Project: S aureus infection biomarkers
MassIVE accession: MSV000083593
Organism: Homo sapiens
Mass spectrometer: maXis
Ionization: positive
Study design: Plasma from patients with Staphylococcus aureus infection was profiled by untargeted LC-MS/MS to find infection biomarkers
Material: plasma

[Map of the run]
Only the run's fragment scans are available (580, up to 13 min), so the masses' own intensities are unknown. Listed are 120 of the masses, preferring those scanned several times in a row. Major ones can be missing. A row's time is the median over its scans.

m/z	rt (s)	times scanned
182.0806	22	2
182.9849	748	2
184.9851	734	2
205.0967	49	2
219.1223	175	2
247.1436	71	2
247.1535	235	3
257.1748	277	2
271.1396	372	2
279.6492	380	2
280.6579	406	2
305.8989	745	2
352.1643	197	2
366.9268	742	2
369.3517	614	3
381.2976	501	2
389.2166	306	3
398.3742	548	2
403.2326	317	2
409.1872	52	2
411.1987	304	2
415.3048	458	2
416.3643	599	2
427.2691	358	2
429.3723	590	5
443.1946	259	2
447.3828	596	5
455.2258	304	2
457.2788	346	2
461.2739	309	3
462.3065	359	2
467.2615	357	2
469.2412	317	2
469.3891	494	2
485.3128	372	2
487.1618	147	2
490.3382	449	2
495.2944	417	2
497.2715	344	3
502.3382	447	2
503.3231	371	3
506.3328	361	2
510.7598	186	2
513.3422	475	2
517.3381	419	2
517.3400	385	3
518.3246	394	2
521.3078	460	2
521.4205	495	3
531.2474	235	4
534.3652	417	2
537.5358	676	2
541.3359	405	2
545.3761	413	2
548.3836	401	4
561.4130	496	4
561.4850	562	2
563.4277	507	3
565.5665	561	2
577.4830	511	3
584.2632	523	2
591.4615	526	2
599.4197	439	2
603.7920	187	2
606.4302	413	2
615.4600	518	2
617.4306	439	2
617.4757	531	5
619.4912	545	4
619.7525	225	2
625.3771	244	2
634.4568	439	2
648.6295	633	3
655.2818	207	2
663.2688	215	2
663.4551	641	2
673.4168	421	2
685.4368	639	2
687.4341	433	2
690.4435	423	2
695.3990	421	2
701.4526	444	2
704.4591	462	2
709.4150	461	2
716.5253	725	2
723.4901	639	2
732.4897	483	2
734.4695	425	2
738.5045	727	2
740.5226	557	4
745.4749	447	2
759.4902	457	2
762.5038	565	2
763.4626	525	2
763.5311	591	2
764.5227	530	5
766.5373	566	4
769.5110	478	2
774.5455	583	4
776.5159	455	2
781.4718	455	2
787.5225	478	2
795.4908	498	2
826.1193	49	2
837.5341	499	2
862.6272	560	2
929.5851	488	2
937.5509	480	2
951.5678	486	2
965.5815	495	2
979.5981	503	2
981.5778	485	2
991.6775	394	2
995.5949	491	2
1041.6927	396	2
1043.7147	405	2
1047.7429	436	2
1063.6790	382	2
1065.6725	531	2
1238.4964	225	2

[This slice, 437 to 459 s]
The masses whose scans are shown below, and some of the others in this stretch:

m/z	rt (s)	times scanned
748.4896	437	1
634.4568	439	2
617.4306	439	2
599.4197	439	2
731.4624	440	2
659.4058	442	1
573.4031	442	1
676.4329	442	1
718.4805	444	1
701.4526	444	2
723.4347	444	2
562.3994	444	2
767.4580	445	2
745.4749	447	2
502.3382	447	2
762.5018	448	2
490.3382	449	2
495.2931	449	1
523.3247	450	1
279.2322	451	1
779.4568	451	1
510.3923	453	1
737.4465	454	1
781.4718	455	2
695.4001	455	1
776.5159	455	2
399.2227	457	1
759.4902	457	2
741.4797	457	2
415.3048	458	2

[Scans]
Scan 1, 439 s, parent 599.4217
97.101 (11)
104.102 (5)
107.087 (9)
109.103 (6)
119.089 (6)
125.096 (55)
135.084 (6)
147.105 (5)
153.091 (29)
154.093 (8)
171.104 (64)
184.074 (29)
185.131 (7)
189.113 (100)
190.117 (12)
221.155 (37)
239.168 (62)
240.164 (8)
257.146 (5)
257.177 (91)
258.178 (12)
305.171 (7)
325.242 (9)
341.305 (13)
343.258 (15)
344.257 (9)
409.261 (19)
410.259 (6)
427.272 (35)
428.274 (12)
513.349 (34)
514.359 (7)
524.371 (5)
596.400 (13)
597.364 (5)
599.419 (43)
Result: Ion formula probably C33H59O9+. This ion alone may not settle the call.
Peak formulas, by exact mass: 97.101 C7H13+; 125.096 C8H13O+; 153.091 C9H13O2+; 185.131 C14H17+; 189.113 C9H17O4+; 221.155 C14H21O2+; 305.171 C18H25O4+; 341.305 C21H41O3+; 409.261 C23H37O6+; 427.272 C23H39O7+; 513.349 C32H49O5+; 599.419 C33H59O9+ (precursor)

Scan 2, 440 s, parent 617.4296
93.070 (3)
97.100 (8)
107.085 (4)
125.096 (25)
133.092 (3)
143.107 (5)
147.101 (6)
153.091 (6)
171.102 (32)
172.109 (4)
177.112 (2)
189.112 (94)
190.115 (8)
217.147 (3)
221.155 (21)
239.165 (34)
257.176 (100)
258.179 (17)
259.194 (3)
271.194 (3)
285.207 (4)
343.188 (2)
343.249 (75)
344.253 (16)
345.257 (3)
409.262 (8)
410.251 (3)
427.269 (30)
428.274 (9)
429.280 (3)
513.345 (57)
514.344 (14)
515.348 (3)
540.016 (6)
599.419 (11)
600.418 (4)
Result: Likely formula C33H60O10 ([M+H]+, ion C33H61O10+).
Structure candidates for C33H60O10 [M+H]+, most likely first: 0.10 CC(C)(CO)COC(=O)CCCCCCCC(=O)OCC(C)(C)COC(=O)CCCCCCCC(=O)OCC(C)(C)CO (in silico); 0.90 none of these
Peak formulas, by exact mass: 97.100 C7H13+; 125.096 C8H13O+; 143.107 C8H15O2+; 147.101 C7H15O3+; 153.091 C9H13O2+; 171.102 C9H15O3+; 189.112 C9H17O4+; 221.155 C14H21O2+; 239.165 C14H23O3+; 257.176 C14H25O4+; 343.249 C19H35O5+; 427.269 C23H39O7+; 513.345 C28H49O8+; 599.419 C33H59O9+ loss of H2O

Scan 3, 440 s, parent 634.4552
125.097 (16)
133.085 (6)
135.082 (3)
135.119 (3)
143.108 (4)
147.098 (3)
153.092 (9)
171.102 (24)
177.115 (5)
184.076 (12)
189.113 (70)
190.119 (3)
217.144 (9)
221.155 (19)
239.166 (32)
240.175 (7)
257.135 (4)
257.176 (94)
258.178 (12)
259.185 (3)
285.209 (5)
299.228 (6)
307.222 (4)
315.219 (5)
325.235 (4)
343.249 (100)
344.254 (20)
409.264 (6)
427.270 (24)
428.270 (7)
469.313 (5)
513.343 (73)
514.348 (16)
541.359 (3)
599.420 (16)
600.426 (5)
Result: Elutes with scan 2, and together they fit one molecule, C33H60O10, as [M+H]+ there and [M+NH4]+ here. That would make the ion C33H64NO10+.
Peak formulas, by exact mass: 125.097 C8H13O+; 133.085 C6H13O3+; 153.092 C9H13O2+; 171.102 C9H15O3+; 184.076 C12H10NO+; 189.113 C9H17O4+; 217.144 C11H21O4+; 221.155 C14H21O2+; 240.175 C17H22N+; 257.176 C14H25O4+

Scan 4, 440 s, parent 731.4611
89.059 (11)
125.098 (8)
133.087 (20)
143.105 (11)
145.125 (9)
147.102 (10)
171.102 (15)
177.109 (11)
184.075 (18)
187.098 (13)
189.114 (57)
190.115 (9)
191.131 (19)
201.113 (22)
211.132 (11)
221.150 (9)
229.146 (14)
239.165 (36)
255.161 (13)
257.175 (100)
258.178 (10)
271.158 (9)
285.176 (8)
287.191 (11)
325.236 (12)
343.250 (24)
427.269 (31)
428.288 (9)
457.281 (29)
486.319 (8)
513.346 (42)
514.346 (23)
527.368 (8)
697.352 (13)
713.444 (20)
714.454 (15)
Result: Neutral losses: H2O to 713.444. Low-mass fragments fit 89.059 C4H9O2+. No confident formula. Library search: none.

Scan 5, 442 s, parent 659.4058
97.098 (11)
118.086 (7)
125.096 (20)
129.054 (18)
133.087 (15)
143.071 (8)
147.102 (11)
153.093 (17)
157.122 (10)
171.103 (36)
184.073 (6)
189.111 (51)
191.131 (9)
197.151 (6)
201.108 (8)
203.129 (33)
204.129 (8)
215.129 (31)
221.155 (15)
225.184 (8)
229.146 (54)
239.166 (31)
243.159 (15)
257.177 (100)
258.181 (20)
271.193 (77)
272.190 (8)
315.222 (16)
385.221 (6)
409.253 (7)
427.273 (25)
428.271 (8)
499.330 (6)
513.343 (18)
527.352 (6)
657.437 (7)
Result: Neutral losses: C6H10O4 to 513.343. Low-mass fragments fit 118.086 C5H12NO2+. No confident formula. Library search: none.

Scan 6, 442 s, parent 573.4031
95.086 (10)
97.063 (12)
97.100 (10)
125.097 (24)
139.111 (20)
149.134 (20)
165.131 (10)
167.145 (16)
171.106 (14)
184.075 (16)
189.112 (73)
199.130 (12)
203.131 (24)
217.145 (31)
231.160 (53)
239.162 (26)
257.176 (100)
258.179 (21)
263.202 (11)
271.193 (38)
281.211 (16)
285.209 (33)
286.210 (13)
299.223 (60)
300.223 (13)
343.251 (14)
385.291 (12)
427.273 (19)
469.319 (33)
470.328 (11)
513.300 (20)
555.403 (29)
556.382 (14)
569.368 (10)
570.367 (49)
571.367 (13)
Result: Low-mass fragments fit 97.100 C7H13+, 95.086 C7H11+. No confident formula. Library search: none.

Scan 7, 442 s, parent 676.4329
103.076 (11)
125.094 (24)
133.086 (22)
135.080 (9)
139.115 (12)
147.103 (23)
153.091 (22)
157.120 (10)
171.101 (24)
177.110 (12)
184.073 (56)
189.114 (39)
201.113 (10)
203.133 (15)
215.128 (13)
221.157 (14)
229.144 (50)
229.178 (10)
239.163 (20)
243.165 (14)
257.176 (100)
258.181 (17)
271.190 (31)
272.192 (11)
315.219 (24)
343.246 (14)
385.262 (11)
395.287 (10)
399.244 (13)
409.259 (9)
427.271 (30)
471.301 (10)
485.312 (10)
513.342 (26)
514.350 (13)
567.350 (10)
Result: ether phosphatidylcholine; PC O-30:8; C38H62NO7P; [M+H]+.
Peak formulas, by exact mass: 103.076 C5H11O2+; 125.094 C8H13O+; 135.080 C9H11O+; 147.103 C7H15O3+; 153.091 C9H13O2+; 157.120 C9H17O2+; 171.101 C9H15O3+; 201.113 C10H17O4+; 215.128 C11H19O4+; 229.144 C12H21O4+; 229.178 C13H25O3+; 239.163 C14H23O3+; 271.190 C15H27O4+; 471.301 C29H44O3P+

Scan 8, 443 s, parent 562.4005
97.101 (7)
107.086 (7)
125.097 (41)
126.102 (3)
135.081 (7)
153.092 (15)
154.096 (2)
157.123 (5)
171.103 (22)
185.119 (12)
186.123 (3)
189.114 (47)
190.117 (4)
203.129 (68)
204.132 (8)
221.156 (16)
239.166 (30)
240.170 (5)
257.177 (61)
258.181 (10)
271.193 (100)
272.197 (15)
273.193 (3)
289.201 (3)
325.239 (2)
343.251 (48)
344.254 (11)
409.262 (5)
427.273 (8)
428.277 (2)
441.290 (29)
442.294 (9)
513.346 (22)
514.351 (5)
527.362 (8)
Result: Composition C29H56NO9+; not identified further. Class: Fatty Acyls.
Peak formulas, by exact mass: 97.101 C7H13+; 107.086 C8H11+; 125.097 C8H13O+; 135.081 C9H11O+; 153.092 C9H13O2+; 157.123 C9H17O2+; 527.362 C29H51O8+ loss of H2O + NH3

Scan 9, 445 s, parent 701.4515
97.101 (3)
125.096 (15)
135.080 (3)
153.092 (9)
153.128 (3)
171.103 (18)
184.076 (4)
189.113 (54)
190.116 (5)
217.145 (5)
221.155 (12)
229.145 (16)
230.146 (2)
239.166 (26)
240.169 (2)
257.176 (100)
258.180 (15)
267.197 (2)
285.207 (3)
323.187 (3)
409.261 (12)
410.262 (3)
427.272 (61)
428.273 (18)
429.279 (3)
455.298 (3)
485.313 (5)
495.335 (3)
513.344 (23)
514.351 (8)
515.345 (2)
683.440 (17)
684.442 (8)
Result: Neutral losses: H2O to 683.440. Ranked ion formulas (unconfirmed): C37H65O12+ 0.46; C43H61N2O6+ 0.09. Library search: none.

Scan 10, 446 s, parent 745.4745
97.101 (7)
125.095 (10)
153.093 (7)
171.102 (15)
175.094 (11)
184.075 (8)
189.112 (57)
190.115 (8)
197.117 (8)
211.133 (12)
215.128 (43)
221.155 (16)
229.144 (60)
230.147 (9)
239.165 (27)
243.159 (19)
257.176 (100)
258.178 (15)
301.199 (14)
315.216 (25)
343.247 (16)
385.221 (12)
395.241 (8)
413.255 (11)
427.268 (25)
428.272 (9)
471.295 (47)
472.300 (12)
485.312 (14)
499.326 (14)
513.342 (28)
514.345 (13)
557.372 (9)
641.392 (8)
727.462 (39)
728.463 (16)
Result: Neutral losses: H2O to 727.462. Ranked ion formulas (unconfirmed): C39H69O13+ 0.63; C46H65O8+ 0.23; C40H65N4O9+ 0.13. Top candidate: [M+H]+ of C39H68O13. Under C39H69O13+: fragment formulas: 727.462 C39H67O12+, 641.392 C34H57O11+, 557.372 C30H53O9+, 513.342 C28H49O8+, 499.326 C27H47O8+, 485.312 C26H45O8+, 471.295 C25H43O8+, 427.268 C23H39O7+, 413.255 C22H37O7+, 395.241 C22H35O6+, 385.221 C20H33O7+, 343.247 C19H35O5+, 315.216 C17H31O5+, 301.199 C16H29O5+, 257.176 C14H25O4+, 243.159 C13H23O4+, 239.165 C14H23O3+, 229.144 C12H21O4+, 221.155 C14H21O2+, 215.128 C11H19O4+, 211.133 C12H19O3+, 197.117 C11H17O3+, 189.112 C9H17O4+, 175.094 C8H15O4+, 171.102 C9H15O3+, 125.095 C8H13O+, 97.101 C7H13+. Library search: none.

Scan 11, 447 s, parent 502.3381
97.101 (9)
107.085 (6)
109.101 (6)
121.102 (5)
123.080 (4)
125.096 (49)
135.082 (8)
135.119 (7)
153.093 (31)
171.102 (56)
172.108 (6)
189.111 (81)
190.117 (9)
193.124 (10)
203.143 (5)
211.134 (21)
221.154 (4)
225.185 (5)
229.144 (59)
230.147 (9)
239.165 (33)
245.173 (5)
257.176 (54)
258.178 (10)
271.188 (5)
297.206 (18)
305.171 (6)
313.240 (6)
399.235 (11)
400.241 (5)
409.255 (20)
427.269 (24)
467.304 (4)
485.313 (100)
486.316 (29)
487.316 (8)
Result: Neutral losses: NH3 to 485.313. Low-mass fragments fit 121.102 C9H13+, 109.101 C8H13+, 97.101 C7H13+. No confident formula. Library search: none.

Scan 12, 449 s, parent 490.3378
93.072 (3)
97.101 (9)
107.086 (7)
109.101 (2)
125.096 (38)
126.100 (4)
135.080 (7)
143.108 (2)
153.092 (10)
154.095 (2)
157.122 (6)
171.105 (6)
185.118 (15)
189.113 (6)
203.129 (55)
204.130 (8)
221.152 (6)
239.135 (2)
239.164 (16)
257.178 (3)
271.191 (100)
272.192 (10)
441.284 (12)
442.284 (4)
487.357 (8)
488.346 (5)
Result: Likely formula C25H44O8 ([M+NH4]+, ion C25H48NO8+). Class: Fatty Acyls.
Structure candidates for C25H44O8 [M+NH4]+, most likely first: 0.17 COC(=O)CCCCCCCC(=O)OCC(C)(C)COC(=O)CCCCCCCC(=O)OC (in silico); 0.83 none of these
Peak formulas, by exact mass: 97.101 C7H13+; 107.086 C8H11+; 125.096 C8H13O+; 135.080 C9H11O+; 153.092 C9H13O2+; 157.122 C9H17O2+; 185.118 C10H17O3+; 203.129 C10H19O4+; 221.152 C14H21O2+; 239.164 C14H23O3+; 271.191 C15H27O4+; 441.284 C24H41O7+

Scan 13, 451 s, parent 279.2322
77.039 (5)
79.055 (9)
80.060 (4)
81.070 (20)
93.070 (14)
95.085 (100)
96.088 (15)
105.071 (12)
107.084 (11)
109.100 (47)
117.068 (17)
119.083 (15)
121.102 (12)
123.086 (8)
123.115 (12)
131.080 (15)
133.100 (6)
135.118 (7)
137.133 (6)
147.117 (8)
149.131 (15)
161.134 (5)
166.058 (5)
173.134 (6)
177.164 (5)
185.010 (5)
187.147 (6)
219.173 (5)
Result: Composition C18H31O2+; not identified further. Class: Fatty Acyls.
Peak formulas, by exact mass: 77.039 C6H5+; 79.055 C6H7+; 81.070 C6H9+; 93.070 C7H9+; 95.085 C7H11+; 105.071 C8H9+; 107.084 C8H11+; 109.100 C8H13+; 117.068 C9H9+; 121.102 C9H13+; 123.115 C9H15+; 133.100 C10H13+; 135.118 C10H15+; 137.133 C10H17+; 147.117 C11H15+; 149.131 C11H17+; 177.164 C13H21+; 219.173 C15H23O+ loss of C3H8O

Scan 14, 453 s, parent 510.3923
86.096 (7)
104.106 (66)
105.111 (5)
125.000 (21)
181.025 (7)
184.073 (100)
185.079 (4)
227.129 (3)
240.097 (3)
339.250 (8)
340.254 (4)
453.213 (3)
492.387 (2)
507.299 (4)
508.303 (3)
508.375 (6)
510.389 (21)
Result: [M+H]+ of C26H56NO6P. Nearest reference: LPC O-18:0; the fit is partial.
Peak formulas, by exact mass: 86.096 C5H12N+; 104.106 C5H14NO+; 125.000 C2H6O4P+; 510.389 C26H57NO6P+ (precursor)

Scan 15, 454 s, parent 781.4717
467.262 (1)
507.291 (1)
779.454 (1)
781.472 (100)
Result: Likely formula C40H70O13 ([M+Na]+, ion C40H70NaO13+). This ion alone may not settle the call.

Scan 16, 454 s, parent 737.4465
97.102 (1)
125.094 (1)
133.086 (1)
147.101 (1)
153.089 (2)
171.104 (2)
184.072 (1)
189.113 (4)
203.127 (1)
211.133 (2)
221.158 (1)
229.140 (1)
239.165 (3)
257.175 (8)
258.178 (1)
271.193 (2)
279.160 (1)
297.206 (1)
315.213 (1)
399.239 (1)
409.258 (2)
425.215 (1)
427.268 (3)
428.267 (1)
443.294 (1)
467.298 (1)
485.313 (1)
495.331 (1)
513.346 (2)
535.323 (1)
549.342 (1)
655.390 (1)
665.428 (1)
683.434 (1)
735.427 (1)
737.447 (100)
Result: Low-mass fragments fit 97.102 C7H13+. No confident formula. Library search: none.

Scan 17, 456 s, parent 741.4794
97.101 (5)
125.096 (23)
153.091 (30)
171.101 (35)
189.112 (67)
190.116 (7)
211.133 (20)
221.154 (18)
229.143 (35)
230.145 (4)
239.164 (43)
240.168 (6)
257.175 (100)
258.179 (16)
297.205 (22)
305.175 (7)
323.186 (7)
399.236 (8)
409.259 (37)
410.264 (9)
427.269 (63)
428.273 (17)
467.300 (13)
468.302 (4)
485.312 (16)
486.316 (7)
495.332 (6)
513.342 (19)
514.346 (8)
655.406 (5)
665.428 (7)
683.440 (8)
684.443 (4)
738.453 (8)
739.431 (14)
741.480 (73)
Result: Ranked ion formulas (unconfirmed): C40H69O12+ 0.17. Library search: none.

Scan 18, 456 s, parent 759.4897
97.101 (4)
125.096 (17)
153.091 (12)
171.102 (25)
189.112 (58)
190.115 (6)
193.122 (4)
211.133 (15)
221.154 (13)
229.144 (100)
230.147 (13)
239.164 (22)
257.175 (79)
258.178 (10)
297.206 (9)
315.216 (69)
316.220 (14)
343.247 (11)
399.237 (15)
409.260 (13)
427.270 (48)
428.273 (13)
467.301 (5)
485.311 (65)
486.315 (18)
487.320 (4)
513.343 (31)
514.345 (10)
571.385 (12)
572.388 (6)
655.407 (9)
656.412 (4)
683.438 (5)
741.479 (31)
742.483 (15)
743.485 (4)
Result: Elutes with scan 15, and together they fit one molecule, C40H70O13, as [M+Na]+ there and [M+H]+ here. So this ion is probably C40H71O13+.
Peak formulas, by exact mass: 125.096 C8H13O+; 153.091 C9H13O2+; 171.102 C9H15O3+; 189.112 C9H17O4+; 193.122 C12H17O2+; 211.133 C12H19O3+; 221.154 C14H21O2+; 229.144 C12H21O4+; 239.164 C14H23O3+; 257.175 C14H25O4+; 297.206 C17H29O4+; 315.216 C17H31O5+; 343.247 C19H35O5+; 399.237 C21H35O7+; 409.260 C23H37O6+; 427.270 C23H39O7+; 467.301 C26H43O7+; 485.311 C26H45O8+; 513.343 C28H49O8+; 571.385 C31H55O9+; 655.407 C35H59O11+; 683.438 C37H63O11+ loss of C3H8O2; 741.479 C40H69O12+ loss of H2O

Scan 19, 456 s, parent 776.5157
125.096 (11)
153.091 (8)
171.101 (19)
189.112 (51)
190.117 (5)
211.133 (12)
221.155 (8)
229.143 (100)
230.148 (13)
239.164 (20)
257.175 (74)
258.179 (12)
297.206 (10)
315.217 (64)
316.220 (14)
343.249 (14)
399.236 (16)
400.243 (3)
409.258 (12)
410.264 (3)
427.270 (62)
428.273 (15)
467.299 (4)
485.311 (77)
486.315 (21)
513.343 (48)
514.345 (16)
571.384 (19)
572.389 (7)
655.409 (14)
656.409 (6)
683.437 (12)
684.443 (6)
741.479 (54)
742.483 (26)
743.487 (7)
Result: Appears at about the same time as scan 15, and the two masses fit one molecule, C40H70O13, as [M+Na]+ there and [M+NH4]+ here. So this ion is probably C40H74NO13+.
Peak formulas, by exact mass: 125.096 C8H13O+; 153.091 C9H13O2+; 171.101 C9H15O3+; 189.112 C9H17O4+; 211.133 C12H19O3+; 221.155 C14H21O2+; 229.143 C12H21O4+; 239.164 C14H23O3+; 257.175 C14H25O4+; 297.206 C17H29O4+; 315.217 C17H31O5+; 399.236 C21H35O7+; 409.258 C23H37O6+; 427.270 C23H39O7+; 467.299 C26H43O7+; 485.311 C26H45O8+; 513.343 C28H49O8+; 571.384 C31H55O9+; 683.437 C37H63O11+; 741.479 C40H69O12+ loss of H2O + NH3

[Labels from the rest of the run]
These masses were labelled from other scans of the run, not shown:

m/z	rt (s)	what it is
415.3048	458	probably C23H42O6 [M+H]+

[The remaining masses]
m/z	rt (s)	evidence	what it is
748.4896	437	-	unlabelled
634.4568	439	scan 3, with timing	probably [M+NH4]+ of the molecule that gives 617.4306 (C33H60O10)
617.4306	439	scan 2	probably C33H60O10 [M+H]+
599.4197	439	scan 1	tentatively C33H59O9+
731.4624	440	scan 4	unlabelled
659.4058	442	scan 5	unlabelled
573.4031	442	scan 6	unlabelled
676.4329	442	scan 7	PC O-30:8, C38H62NO7P [M+H]+
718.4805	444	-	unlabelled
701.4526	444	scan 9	unlabelled
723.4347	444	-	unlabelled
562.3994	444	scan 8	C29H56NO9+
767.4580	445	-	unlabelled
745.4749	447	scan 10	unlabelled
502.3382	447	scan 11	unlabelled
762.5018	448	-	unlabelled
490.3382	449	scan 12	probably C25H44O8 [M+NH4]+
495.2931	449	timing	probably [M+Na]+ of the molecule that gives 490.3382 (C25H44O8)
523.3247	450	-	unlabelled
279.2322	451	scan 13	C18H31O2+
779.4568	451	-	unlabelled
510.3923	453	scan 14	tentatively LPC O-18:0 or an isomer, C26H56NO6P [M+H]+
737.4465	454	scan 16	unlabelled
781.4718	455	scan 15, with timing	probably [M+Na]+ of the molecule that gives 776.5159 (C40H70O13)
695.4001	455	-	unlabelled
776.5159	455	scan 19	probably C40H70O13 [M+NH4]+
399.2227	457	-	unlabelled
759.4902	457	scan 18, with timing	probably [M+H]+ of the molecule that gives 776.5159 (C40H70O13)
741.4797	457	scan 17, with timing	probably [M+H-H2O]+ of the molecule that gives 776.5159 (C40H70O13)

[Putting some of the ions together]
- At 439 s, 2 masses probably come from one molecule, C33H60O10: 617.4306 [M+H]+ and 634.4568 [M+NH4]+.
- At 449 s, 2 masses probably come from one molecule, C25H44O8: 490.3382 [M+NH4]+ and 495.2931 [M+Na]+.
- At 455 s, 4 masses probably come from one molecule, C40H70O13: 776.5159 [M+NH4]+, 759.4902 [M+H]+, 781.4718 [M+Na]+ and 741.4797 [M+H-H2O]+.